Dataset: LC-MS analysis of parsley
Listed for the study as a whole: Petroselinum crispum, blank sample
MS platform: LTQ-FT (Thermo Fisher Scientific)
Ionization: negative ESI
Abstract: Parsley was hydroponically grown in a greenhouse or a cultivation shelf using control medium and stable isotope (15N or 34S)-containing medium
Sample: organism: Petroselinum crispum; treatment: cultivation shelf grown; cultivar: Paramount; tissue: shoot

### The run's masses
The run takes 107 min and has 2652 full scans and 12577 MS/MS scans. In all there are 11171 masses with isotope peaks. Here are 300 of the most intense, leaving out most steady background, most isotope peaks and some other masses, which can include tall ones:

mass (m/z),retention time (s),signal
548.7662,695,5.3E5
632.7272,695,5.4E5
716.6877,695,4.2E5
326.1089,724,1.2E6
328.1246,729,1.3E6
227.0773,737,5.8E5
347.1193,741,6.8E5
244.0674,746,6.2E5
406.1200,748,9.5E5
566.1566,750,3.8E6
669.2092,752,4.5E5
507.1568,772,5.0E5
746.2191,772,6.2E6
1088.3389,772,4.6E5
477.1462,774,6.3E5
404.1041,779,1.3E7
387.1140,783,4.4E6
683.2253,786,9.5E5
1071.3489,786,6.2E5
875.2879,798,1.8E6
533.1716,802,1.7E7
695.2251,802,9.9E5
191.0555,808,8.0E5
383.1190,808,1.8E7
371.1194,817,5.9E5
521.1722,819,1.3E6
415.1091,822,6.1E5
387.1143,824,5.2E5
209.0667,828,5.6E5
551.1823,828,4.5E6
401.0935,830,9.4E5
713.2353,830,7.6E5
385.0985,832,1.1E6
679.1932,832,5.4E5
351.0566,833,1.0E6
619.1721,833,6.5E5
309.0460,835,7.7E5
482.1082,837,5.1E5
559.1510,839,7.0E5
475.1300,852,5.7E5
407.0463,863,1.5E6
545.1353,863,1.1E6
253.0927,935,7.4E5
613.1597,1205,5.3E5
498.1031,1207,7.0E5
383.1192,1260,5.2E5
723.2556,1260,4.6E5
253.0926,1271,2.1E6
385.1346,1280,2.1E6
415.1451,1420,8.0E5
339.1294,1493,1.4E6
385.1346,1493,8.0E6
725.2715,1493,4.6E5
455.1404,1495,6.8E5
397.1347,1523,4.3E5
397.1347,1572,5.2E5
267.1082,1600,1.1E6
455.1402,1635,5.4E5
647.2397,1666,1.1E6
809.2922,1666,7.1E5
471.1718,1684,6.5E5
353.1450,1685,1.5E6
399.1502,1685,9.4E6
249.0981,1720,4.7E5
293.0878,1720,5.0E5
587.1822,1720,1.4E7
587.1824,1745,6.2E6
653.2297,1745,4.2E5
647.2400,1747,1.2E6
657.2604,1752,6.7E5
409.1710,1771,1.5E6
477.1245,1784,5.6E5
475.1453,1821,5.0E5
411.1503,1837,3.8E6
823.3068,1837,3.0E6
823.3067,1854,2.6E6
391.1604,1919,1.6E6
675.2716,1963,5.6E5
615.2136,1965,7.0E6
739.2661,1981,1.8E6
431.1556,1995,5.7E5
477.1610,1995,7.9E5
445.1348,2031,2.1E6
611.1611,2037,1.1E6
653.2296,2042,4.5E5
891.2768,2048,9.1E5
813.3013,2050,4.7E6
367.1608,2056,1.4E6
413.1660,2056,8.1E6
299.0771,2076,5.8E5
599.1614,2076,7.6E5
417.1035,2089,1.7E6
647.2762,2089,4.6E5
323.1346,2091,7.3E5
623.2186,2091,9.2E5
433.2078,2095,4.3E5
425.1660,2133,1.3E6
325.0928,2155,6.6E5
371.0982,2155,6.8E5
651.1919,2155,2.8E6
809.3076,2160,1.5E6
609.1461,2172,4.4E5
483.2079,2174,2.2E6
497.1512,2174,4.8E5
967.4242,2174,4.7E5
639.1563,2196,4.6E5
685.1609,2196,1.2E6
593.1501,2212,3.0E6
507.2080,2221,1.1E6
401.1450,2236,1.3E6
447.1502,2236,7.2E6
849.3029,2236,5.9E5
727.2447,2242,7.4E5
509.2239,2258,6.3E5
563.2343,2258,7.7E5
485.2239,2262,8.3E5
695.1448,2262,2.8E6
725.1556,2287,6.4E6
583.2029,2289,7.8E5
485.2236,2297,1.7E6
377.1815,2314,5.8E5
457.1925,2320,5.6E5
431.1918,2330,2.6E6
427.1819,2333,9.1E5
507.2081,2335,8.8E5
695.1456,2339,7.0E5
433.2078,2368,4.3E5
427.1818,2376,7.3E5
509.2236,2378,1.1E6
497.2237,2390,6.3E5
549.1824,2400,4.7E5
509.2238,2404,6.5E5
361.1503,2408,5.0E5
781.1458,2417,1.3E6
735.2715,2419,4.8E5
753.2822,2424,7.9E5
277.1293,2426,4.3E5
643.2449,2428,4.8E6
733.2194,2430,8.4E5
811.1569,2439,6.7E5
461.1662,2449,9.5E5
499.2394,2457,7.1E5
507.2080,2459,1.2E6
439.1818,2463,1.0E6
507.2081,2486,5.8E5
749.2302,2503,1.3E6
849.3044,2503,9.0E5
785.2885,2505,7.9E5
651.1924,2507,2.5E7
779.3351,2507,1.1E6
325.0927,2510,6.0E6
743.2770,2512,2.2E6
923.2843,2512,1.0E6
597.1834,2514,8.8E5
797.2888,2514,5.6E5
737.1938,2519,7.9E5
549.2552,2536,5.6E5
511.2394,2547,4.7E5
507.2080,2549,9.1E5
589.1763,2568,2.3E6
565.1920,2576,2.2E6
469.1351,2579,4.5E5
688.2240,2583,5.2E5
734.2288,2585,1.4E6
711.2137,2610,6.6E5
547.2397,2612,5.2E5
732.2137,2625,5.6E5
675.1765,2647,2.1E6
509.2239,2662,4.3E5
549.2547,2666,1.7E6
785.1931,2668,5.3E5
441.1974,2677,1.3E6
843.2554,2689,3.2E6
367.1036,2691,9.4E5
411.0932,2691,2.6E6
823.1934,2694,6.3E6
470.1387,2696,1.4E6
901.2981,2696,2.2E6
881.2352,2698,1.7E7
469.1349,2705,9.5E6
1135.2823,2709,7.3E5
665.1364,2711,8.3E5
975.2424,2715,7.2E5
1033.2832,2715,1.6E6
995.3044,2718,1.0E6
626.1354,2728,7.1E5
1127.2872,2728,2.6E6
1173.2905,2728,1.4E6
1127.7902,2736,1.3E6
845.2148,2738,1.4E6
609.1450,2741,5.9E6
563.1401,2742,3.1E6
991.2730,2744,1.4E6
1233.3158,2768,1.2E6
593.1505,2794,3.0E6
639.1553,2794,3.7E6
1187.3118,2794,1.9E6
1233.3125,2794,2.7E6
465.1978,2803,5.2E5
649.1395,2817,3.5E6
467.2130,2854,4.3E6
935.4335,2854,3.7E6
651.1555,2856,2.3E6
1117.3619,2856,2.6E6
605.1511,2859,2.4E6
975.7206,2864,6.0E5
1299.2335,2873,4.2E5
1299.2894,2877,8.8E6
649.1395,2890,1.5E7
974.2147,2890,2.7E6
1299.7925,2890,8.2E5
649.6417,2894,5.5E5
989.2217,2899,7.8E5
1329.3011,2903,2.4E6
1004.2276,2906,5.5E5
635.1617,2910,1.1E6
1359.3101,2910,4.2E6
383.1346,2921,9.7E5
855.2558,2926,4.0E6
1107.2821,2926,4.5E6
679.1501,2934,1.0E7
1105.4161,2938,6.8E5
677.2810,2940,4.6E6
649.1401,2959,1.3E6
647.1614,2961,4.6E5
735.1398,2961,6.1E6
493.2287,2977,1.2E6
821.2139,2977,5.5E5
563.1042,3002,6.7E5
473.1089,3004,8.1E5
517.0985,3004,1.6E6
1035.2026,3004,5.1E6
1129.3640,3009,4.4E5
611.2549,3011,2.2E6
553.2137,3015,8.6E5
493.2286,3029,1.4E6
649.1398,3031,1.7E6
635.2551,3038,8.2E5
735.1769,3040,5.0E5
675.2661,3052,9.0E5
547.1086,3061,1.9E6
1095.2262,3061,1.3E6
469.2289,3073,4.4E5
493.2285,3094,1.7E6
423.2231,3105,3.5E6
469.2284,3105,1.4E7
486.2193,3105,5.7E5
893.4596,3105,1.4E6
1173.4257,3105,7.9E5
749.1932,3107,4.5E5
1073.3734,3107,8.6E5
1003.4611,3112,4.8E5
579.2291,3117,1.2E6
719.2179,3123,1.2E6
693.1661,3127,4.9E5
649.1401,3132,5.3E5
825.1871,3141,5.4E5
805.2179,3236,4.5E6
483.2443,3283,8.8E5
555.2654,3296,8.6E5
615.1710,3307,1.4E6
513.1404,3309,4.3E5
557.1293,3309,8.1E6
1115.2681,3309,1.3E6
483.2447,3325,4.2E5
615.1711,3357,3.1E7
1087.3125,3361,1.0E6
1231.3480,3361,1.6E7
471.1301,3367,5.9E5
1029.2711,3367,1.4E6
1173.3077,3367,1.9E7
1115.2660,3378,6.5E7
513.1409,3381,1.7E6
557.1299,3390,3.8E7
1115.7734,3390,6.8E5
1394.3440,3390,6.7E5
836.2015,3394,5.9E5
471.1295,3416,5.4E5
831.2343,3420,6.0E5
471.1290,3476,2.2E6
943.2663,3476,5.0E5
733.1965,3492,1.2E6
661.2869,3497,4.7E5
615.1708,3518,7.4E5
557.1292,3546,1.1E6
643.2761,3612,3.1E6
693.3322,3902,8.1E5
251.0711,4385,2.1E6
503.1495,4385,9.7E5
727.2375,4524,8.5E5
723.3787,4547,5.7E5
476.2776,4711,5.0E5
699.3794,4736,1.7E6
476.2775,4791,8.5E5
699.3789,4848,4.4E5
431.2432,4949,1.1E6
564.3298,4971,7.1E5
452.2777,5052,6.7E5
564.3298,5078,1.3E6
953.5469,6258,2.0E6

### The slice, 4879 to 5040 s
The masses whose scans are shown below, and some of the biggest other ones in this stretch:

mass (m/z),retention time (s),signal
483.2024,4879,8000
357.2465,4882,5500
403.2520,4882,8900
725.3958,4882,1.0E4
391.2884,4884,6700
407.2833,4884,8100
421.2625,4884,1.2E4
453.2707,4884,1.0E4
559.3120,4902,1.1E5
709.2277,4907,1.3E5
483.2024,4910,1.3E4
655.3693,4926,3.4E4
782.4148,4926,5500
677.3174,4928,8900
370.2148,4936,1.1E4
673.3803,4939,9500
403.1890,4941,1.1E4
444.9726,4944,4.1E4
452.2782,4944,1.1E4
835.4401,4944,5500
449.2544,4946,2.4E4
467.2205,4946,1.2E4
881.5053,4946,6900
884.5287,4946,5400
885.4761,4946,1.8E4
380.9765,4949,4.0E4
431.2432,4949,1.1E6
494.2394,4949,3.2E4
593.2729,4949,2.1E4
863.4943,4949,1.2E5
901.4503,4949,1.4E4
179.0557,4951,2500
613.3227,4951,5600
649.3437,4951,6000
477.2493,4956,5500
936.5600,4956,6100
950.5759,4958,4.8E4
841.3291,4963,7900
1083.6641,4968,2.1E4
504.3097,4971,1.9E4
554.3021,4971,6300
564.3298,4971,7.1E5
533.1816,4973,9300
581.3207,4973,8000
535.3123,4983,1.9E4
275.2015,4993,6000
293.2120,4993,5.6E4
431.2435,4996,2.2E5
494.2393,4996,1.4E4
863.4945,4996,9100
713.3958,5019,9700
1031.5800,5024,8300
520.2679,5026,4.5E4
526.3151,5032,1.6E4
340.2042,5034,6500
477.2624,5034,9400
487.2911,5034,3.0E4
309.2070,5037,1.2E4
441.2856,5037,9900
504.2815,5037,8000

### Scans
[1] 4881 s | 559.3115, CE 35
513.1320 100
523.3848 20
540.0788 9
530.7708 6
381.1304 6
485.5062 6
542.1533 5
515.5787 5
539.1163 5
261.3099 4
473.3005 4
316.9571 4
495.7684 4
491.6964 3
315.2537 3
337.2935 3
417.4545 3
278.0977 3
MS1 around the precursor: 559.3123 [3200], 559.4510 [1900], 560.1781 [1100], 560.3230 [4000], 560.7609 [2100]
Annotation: Best ion formula, uncertain: C28H47O11-. This scan alone may not settle the call. Some main peaks are unassigned, so the spectrum may be mixed.

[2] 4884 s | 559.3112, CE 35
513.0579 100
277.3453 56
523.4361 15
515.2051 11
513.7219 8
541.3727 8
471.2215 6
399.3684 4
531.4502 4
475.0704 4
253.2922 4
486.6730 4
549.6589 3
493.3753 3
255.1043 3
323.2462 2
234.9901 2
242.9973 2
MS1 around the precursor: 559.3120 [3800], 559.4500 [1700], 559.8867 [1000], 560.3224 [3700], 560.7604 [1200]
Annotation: Best ion formula, uncertain: C28H47O11-. This scan alone may not settle the call. Some main peaks are unassigned, so the spectrum may be mixed.

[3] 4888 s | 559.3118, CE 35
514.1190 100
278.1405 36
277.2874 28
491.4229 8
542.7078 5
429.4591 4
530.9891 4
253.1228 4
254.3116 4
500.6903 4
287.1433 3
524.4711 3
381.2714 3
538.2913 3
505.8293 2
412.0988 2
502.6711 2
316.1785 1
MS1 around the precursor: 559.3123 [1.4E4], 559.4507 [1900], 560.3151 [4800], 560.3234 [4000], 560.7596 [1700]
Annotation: Best ion formula, uncertain: C28H47O11-. This scan alone may not settle the call. Some main peaks are unassigned, so the spectrum may be mixed.

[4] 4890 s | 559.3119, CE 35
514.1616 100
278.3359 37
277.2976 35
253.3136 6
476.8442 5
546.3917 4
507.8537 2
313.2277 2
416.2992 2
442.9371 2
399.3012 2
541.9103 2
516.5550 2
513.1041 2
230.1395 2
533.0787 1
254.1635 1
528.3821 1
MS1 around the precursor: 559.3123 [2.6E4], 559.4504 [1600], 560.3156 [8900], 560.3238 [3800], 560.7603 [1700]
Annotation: Best ion formula, uncertain: C28H47O11-. This scan alone may not settle the call. Some main peaks are unassigned, so the spectrum may be mixed.

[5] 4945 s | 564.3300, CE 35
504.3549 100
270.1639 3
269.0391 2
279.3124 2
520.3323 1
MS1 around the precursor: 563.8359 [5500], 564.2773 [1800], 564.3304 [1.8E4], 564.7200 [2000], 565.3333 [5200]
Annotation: Best ion formula, uncertain: C27H51NO9P-.

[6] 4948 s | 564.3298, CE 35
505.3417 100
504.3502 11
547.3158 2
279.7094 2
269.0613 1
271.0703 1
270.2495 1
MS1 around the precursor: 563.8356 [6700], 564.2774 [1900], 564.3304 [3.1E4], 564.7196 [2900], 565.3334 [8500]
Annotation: Best ion formula, uncertain: C27H51NO9P-. This scan alone may not settle the call.

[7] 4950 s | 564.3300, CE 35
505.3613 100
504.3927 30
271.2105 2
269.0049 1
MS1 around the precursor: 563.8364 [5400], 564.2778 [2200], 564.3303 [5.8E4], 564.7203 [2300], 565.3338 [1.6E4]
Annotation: Best ion formula, uncertain: C27H51NO9P-. This scan alone may not settle the call.

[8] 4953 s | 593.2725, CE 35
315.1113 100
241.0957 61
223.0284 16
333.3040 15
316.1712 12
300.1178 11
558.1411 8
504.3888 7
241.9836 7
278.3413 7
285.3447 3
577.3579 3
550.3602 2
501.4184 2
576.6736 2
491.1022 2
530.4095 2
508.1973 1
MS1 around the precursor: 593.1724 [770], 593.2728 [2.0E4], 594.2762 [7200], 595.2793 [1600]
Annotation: Best ion formula, uncertain: C27H46O12P-. This scan alone may not settle the call.

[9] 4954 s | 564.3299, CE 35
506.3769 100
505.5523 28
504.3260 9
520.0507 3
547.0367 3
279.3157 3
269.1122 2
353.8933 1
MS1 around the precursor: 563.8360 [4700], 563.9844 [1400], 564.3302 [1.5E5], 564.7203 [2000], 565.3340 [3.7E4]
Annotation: Best ion formula, uncertain: C27H51NO9P-. This scan alone may not settle the call. Some main peaks are unassigned, so the spectrum may be mixed.

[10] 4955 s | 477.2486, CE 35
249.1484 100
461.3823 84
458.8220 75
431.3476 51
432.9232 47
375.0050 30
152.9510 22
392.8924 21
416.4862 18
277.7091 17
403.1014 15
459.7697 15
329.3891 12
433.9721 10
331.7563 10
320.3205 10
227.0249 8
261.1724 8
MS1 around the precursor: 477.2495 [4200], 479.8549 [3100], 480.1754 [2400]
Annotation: Best ion formula, uncertain: C26H37O8-. Some main peaks are unassigned, so the spectrum may be mixed.

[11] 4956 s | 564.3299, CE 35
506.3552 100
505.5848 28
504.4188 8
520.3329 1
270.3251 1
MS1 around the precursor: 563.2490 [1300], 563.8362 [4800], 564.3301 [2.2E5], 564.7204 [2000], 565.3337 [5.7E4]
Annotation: Best ion formula, uncertain: C27H51NO9P-. This scan alone may not settle the call. Some main peaks are unassigned, so the spectrum may be mixed.

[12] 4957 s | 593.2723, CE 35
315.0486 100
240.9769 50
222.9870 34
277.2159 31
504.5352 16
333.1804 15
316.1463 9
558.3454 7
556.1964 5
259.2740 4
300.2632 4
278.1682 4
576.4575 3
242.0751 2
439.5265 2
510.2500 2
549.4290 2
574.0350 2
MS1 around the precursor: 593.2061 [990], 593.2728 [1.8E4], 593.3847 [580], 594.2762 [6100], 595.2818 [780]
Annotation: Best ion formula, uncertain: C27H46O12P-.
Fragment ions:
315.0486 = C9H16O10P-

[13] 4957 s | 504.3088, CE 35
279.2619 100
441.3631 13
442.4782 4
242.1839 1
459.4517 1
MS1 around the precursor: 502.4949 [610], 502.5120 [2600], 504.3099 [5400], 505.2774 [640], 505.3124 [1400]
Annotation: Best ion formula, uncertain: C25H47NO7P-. Another ion of the same compound would help confirm this.

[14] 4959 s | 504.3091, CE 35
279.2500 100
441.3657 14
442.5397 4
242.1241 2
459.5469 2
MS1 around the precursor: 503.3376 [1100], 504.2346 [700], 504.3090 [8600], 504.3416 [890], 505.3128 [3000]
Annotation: Best ion formula, uncertain: C25H47NO7P-. Another ion of the same compound would help confirm this.

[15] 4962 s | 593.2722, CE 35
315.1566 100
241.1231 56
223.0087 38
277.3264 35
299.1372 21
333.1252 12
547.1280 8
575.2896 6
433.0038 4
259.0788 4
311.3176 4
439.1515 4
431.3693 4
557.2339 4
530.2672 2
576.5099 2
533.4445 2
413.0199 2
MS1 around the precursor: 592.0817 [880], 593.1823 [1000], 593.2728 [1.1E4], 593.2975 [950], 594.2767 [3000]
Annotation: A weak lead: LPI 18:3, C27H47O12P, [M-H]-. This scan alone may not settle the call.
Fragment ions:
315.1566 = C12H28O7P-
241.1231 = C16H17O2-
223.0087 = C6H7O9-

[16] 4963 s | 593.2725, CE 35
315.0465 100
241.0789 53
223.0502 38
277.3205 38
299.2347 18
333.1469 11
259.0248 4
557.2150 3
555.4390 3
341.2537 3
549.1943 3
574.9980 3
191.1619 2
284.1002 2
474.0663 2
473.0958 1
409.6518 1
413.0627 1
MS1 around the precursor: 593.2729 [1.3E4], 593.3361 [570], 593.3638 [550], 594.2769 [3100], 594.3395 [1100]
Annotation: Best ion formula, uncertain: C27H46O12P-. This scan alone may not settle the call.

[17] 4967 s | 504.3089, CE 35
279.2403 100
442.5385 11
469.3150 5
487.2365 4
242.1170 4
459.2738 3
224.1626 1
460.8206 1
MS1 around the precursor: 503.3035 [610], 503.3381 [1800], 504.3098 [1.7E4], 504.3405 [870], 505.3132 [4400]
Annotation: Best ion formula, uncertain: C25H47NO7P-. Another ion of the same compound would help confirm this.

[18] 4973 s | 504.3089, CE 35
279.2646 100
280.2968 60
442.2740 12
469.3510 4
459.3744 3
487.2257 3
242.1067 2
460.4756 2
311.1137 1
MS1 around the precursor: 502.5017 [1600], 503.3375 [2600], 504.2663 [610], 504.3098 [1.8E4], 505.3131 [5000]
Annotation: Best ion formula, uncertain: C25H47NO7P-. Another ion of the same compound would help confirm this.

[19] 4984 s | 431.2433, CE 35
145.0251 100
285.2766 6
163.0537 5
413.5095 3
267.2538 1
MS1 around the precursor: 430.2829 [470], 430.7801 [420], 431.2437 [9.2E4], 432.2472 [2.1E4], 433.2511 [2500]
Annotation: Best ion formula, uncertain: C25H35O6-. Some main peaks are unassigned, so the spectrum may be mixed.

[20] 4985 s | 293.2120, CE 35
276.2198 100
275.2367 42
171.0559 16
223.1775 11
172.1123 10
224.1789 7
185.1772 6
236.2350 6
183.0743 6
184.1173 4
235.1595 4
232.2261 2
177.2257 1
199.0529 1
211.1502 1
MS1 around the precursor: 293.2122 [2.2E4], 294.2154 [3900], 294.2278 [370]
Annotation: Best ion formula, uncertain: C18H29O3-. Some main peaks are unassigned, so the spectrum may be mixed.

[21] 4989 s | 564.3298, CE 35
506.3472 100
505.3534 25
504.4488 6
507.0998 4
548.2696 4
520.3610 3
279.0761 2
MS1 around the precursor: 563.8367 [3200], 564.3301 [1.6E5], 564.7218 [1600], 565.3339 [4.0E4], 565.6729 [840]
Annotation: Candidate ion formulas, none certain: C27H51NO9P-, score 0.60.

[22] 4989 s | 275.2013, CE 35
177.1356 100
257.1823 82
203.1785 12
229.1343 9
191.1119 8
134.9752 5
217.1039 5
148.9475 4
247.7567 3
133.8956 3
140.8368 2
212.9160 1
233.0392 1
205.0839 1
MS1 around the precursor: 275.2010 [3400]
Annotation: Best ion formula, uncertain: C18H27O2-. Some main peaks are unassigned, so the spectrum may be mixed.

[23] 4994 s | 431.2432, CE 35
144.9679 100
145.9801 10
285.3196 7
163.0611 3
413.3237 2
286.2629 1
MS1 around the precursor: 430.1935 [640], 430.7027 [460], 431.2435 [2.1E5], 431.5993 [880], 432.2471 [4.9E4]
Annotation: Best ion formula, uncertain: C25H35O6-. This scan alone may not settle the call. Some main peaks are unassigned, so the spectrum may be mixed.

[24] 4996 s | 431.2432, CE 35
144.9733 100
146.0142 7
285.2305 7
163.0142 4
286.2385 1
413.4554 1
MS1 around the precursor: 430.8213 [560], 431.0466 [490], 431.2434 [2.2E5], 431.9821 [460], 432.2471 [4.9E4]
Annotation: Best ion formula, uncertain: C25H35O6-. This scan alone may not settle the call. Some main peaks are unassigned, so the spectrum may be mixed.

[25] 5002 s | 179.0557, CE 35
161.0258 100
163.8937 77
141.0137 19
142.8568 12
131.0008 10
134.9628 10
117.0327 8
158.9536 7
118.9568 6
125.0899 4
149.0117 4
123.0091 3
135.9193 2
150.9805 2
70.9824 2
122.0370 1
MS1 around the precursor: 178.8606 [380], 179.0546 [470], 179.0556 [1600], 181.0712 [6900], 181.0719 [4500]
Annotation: Best ion formula, uncertain: C6H11O6-. Some main peaks are unassigned, so the spectrum may be mixed.

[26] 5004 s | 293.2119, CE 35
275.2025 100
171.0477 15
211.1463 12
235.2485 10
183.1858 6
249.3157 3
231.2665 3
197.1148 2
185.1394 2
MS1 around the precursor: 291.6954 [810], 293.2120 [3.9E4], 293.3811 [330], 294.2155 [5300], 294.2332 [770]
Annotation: Precursor loses H2O to 275.2025. Candidate ion formulas, none certain: C18H29O3-, score 0.95. The first would be C18H30O3 as [M-H]-.

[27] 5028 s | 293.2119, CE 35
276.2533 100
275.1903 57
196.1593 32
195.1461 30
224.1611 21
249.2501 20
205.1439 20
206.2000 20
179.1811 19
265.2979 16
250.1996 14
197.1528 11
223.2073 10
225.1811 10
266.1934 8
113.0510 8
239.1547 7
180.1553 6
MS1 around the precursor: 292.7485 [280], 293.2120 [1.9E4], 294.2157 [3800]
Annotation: Best ion formula, uncertain: C18H29O3-. Some main peaks are unassigned, so the spectrum may be mixed.

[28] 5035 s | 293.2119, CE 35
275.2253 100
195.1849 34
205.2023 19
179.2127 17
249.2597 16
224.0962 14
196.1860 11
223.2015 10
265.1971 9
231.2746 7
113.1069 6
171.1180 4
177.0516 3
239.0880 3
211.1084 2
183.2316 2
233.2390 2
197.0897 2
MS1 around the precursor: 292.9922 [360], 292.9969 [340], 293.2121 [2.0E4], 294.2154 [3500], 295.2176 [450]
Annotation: Best ion formula, uncertain: C18H29O3-. This scan alone may not settle the call. Some main peaks are unassigned, so the spectrum may be mixed.

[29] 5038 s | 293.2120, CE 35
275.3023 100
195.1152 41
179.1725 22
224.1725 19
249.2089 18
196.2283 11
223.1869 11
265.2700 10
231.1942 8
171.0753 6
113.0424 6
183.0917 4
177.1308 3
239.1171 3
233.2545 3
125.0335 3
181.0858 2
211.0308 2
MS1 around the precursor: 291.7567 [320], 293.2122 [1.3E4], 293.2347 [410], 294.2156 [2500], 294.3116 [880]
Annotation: Best ion formula, uncertain: C18H29O3-. This scan alone may not settle the call. Some main peaks are unassigned, so the spectrum may be mixed.

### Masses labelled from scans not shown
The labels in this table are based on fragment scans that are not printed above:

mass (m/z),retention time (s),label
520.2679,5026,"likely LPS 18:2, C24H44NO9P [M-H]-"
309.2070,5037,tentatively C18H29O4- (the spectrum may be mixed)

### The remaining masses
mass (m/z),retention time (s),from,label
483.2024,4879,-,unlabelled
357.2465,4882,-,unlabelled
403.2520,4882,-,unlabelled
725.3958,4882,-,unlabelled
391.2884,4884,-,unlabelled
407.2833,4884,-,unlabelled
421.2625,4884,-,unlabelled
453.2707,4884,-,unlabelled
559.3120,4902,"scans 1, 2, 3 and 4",tentatively C28H47O11- (the spectrum may be mixed)
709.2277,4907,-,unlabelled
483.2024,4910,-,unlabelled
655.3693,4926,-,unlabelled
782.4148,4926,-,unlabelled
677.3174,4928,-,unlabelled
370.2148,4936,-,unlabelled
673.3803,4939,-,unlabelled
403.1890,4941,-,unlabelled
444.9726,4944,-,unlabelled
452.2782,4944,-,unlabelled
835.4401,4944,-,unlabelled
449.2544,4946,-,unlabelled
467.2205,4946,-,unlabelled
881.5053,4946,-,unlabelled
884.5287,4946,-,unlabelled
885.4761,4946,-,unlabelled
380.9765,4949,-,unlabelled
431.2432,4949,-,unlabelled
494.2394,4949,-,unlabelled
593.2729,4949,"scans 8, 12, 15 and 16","tentatively LPI 18:3, C27H47O12P [M-H]-"
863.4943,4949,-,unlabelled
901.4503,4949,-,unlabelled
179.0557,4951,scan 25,tentatively C6H11O6- (the spectrum may be mixed)
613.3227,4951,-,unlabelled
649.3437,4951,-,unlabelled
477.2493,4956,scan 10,tentatively C26H37O8- (the spectrum may be mixed)
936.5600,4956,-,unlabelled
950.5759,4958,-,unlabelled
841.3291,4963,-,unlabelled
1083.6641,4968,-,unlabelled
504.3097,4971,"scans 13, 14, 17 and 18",tentatively C25H47NO7P-
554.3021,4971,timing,probably [M+Cl]- of the molecule that gives 564.3298 (tentatively C26H50NO7P)
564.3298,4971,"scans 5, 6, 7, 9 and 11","tentatively C27H51NO9P-, which with 554.3021 and 581.3207 fits [M+HCOO]- of C26H50NO7P"
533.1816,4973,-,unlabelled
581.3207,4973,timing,probably [M+NO3]- of the molecule that gives 564.3298 (tentatively C26H50NO7P)
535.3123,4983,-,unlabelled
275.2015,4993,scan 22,tentatively C18H27O2- (the spectrum may be mixed)
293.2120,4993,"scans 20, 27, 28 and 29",tentatively C18H29O3- (the spectrum may be mixed)
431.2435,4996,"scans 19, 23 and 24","tentatively C25H35O6- (the spectrum may be mixed), which with 494.2393 and 863.4945 fits [M-H]- of C25H36O6"
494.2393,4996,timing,probably [M+NO3]- of the molecule that gives 431.2435 (tentatively C25H36O6)
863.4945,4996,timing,probably [2M-H]- of the molecule that gives 431.2435 (tentatively C25H36O6)
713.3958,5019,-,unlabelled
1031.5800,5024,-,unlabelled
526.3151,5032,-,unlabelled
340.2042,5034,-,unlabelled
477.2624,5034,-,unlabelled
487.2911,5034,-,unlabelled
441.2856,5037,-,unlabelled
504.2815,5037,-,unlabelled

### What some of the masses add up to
- At 4971 s, 3 masses probably come from one molecule, C26H50NO7P: 564.3298 [M+HCOO]-, 554.3021 [M+Cl]- and 581.3207 [M+NO3]-.
- At 4996 s, 3 masses probably come from one molecule, C25H36O6: 431.2435 [M-H]-, 494.2393 [M+NO3]- and 863.4945 [2M-H]-.